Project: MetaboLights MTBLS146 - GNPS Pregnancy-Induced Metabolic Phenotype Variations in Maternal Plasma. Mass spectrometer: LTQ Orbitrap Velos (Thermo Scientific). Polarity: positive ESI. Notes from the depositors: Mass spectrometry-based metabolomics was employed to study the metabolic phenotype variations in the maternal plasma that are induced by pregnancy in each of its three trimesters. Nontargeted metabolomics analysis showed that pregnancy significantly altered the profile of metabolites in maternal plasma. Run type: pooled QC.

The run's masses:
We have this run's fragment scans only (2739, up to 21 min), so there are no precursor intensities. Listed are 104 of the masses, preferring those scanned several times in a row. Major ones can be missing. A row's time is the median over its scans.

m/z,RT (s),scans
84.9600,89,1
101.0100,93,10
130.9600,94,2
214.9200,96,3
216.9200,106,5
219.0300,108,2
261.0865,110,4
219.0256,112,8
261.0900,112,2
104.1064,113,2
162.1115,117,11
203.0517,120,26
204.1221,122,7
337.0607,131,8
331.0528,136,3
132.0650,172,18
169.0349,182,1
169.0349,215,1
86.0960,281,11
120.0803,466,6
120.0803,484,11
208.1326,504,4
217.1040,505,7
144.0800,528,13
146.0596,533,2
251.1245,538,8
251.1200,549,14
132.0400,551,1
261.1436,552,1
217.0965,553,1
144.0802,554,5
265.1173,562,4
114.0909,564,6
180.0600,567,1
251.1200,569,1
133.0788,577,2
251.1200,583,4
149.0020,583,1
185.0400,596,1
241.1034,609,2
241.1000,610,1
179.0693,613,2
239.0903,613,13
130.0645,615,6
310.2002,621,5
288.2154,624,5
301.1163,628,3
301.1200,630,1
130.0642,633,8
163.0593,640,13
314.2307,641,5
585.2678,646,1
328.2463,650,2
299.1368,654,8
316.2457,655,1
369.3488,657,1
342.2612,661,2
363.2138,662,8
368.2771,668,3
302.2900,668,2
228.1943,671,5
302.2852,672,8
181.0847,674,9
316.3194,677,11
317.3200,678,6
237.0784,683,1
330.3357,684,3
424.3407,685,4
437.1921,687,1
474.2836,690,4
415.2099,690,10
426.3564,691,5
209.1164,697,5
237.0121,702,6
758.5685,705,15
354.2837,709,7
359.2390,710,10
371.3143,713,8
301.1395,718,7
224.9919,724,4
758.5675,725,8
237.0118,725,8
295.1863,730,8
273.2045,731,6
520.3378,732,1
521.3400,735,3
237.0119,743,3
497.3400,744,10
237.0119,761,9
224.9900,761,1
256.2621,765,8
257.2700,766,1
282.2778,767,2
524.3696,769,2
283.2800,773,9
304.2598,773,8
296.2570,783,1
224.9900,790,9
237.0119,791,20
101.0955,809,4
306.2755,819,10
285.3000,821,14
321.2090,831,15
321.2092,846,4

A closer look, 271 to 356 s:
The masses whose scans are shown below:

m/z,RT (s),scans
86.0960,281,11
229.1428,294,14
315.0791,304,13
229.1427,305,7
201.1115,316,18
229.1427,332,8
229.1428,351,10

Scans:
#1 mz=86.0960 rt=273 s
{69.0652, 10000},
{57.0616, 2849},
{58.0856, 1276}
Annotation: Ion formula probably C5H12N+. Some main peaks are unassigned, so the spectrum may be mixed.

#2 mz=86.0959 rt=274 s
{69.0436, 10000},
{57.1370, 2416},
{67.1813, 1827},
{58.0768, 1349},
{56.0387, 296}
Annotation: Ion formula probably C5H12N+. A better scan would help confirm this. Some main peaks are unassigned, so the spectrum may be mixed.

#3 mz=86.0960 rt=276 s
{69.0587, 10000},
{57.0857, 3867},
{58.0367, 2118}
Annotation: Ion formula probably C5H12N+. A better scan would help confirm this.

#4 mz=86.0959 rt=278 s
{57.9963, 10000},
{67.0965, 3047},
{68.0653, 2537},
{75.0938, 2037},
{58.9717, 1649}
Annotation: Ion formula probably C5H12N+. A better scan would help confirm this. Some main peaks are unassigned, so the spectrum may be mixed.

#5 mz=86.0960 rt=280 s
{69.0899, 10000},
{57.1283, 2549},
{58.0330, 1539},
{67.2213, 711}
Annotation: Ion formula probably C5H12N+. A better scan would help confirm this. Some main peaks are unassigned, so the spectrum may be mixed.

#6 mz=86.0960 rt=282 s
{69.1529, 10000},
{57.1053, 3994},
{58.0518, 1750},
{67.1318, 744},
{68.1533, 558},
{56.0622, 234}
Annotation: Ion formula probably C5H12N+. A better scan would help confirm this. Some main peaks are unassigned, so the spectrum may be mixed.

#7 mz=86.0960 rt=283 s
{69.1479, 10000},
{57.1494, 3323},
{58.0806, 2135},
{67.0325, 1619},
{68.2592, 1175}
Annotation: Ion formula probably C5H12N+. A better scan would help confirm this. Some main peaks are unassigned, so the spectrum may be mixed.

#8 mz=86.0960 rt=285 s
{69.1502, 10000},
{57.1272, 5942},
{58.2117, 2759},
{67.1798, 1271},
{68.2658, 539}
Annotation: The ion is C5H12N+. A better scan would help confirm this. Some main peaks are unassigned, so the spectrum may be mixed.

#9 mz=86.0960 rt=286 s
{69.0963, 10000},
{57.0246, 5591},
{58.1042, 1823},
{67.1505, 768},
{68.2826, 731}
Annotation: The ion is C5H12N+. A better scan would help confirm this. Some main peaks are unassigned, so the spectrum may be mixed.

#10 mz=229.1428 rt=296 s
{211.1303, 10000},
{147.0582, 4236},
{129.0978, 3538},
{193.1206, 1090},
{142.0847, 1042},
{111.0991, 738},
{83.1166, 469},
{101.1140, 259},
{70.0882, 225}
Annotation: Ion formula probably C12H21O4+. A better scan would help confirm this.

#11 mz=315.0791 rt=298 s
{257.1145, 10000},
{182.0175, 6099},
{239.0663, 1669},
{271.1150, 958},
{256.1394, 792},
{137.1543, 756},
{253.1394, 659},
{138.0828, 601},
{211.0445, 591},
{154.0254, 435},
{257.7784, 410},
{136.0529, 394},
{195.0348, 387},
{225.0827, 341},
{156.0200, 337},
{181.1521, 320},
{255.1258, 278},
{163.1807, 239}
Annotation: Ion formula probably C10H16N2NaO8+. A better scan would help confirm this. Some main peaks are unassigned, so the spectrum may be mixed.

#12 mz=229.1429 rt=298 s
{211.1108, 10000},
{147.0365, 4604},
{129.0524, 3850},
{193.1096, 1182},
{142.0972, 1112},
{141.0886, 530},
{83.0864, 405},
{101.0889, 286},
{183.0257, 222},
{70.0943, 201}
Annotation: Ion formula probably C12H21O4+. A better scan would help confirm this. Some main peaks are unassigned, so the spectrum may be mixed.

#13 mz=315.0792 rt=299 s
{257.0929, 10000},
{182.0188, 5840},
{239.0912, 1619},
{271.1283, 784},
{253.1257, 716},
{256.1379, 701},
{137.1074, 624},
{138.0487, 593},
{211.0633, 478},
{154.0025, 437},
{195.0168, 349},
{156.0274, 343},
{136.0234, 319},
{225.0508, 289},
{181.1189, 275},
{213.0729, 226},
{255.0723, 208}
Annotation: Ion formula probably C10H16N2NaO8+. A better scan would help confirm this. Some main peaks are unassigned, so the spectrum may be mixed.

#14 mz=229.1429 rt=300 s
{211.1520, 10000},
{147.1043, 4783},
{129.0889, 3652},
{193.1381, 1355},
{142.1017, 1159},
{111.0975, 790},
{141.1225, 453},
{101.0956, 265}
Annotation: Ion formula probably C12H21O4+. A better scan would help confirm this. Some main peaks are unassigned, so the spectrum may be mixed.

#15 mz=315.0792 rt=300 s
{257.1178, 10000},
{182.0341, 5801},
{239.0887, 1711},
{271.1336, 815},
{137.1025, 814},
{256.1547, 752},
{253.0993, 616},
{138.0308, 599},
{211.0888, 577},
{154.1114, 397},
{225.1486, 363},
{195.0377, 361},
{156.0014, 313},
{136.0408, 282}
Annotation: Ion formula probably C10H16N2NaO8+. A better scan would help confirm this. Some main peaks are unassigned, so the spectrum may be mixed.

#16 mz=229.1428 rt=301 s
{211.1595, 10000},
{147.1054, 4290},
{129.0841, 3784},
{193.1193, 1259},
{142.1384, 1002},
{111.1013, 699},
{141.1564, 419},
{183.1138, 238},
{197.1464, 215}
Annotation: Ion formula probably C12H21O4+. A better scan would help confirm this. Some main peaks are unassigned, so the spectrum may be mixed.

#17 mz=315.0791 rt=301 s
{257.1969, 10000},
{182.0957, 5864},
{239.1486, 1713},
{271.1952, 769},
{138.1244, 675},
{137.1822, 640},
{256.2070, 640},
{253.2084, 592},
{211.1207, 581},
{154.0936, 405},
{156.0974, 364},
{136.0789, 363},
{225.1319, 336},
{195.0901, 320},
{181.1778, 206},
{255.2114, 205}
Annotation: Ion formula probably C10H16N2NaO8+. A better scan would help confirm this. Some main peaks are unassigned, so the spectrum may be mixed.

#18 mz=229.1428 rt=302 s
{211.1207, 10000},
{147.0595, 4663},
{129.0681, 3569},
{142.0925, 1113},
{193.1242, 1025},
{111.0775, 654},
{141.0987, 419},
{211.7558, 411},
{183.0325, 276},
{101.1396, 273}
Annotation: The ion is C12H21O4+. A better scan would help confirm this. Some main peaks are unassigned, so the spectrum may be mixed.

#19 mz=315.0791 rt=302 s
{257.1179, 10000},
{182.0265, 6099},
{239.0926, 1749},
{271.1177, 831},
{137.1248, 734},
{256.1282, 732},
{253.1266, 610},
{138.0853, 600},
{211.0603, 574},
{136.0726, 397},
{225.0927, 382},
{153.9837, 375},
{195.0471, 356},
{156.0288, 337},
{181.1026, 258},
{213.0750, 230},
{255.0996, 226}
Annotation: Ion formula probably C10H16N2NaO8+. A better scan would help confirm this. Some main peaks are unassigned, so the spectrum may be mixed.

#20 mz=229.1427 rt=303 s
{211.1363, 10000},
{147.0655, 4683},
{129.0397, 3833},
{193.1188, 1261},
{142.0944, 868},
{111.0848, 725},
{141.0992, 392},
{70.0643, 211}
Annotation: Ion formula probably C12H21O4+. A better scan would help confirm this. Some main peaks are unassigned, so the spectrum may be mixed.

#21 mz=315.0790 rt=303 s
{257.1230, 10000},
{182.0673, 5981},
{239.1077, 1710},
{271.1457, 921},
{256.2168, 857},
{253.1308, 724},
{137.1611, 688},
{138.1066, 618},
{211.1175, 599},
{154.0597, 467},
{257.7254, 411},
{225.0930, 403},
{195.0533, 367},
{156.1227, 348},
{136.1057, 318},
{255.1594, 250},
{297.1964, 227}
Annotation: Ion formula probably C10H16N2NaO8+. A better scan would help confirm this. Some main peaks are unassigned, so the spectrum may be mixed.

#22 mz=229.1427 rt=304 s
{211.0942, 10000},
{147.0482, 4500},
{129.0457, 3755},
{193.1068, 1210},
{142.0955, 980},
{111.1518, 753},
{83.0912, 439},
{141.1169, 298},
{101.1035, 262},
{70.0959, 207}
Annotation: Ion formula probably C12H21O4+. A better scan would help confirm this. Some main peaks are unassigned, so the spectrum may be mixed.

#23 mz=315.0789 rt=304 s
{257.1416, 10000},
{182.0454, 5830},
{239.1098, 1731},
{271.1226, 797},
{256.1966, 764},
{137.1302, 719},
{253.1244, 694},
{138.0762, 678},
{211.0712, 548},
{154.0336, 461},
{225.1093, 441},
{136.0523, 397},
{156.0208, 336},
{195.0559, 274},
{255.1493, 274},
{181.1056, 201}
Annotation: Ion formula probably C10H16N2NaO8+. A better scan would help confirm this. Some main peaks are unassigned, so the spectrum may be mixed.

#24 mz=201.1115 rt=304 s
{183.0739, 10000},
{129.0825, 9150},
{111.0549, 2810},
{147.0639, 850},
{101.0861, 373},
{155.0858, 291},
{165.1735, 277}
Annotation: Ion formula probably C10H17O4+. A better scan would help confirm this. Some main peaks are unassigned, so the spectrum may be mixed.

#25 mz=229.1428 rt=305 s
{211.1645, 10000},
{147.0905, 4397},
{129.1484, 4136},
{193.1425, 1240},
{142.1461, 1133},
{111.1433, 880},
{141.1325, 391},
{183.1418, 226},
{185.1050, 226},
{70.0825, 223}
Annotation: Ion formula probably C12H21O4+. A better scan would help confirm this. Some main peaks are unassigned, so the spectrum may be mixed.

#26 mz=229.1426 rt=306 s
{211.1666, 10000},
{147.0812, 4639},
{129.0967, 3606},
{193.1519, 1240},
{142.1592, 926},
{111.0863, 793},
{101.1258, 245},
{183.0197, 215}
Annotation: Ion formula probably C12H21O4+. A better scan would help confirm this. Some main peaks are unassigned, so the spectrum may be mixed.

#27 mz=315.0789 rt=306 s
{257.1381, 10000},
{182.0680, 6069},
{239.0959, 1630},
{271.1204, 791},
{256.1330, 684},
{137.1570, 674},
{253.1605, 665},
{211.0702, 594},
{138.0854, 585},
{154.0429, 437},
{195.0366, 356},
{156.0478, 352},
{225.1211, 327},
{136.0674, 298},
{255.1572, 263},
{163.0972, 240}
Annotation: Ion formula probably C10H16N2NaO8+. A better scan would help confirm this. Some main peaks are unassigned, so the spectrum may be mixed.

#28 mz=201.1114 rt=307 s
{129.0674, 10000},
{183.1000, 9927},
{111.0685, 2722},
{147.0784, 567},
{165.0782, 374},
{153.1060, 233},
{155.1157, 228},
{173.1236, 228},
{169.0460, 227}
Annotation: Ion formula probably C10H17O4+. A better scan would help confirm this. Some main peaks are unassigned, so the spectrum may be mixed.

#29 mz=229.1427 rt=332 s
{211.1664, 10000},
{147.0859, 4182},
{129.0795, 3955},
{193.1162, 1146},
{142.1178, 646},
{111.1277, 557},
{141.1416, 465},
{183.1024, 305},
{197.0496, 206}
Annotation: Ion formula probably C12H21O4+. A better scan would help confirm this. Some main peaks are unassigned, so the spectrum may be mixed.

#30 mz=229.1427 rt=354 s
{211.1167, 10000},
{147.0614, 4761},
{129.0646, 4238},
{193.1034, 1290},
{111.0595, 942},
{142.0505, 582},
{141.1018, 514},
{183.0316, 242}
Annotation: The ion is C12H21O4+. A better scan would help confirm this. Some main peaks are unassigned, so the spectrum may be mixed.

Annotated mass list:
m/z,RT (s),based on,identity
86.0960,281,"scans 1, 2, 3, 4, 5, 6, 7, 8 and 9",tentatively C5H12N+ (the spectrum may be mixed)
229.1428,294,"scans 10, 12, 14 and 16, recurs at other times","tentatively C12H21O4+ (perhaps background, or a peak's tail)"
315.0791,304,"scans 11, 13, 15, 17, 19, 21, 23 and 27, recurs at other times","tentatively C10H16N2NaO8+ (the spectrum may be mixed) (perhaps background, or a peak's tail)"
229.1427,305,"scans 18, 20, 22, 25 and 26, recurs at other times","probably C12H21O4+ (the spectrum may be mixed) (perhaps background, or a peak's tail)"
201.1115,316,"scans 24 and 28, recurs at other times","tentatively C10H17O4+ (the spectrum may be mixed) (perhaps background, or a peak's tail)"
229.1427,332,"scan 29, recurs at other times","tentatively C12H21O4+ (the spectrum may be mixed) (perhaps background, or a peak's tail)"
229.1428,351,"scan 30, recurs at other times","probably C12H21O4+ (the spectrum may be mixed) (perhaps background, or a peak's tail)"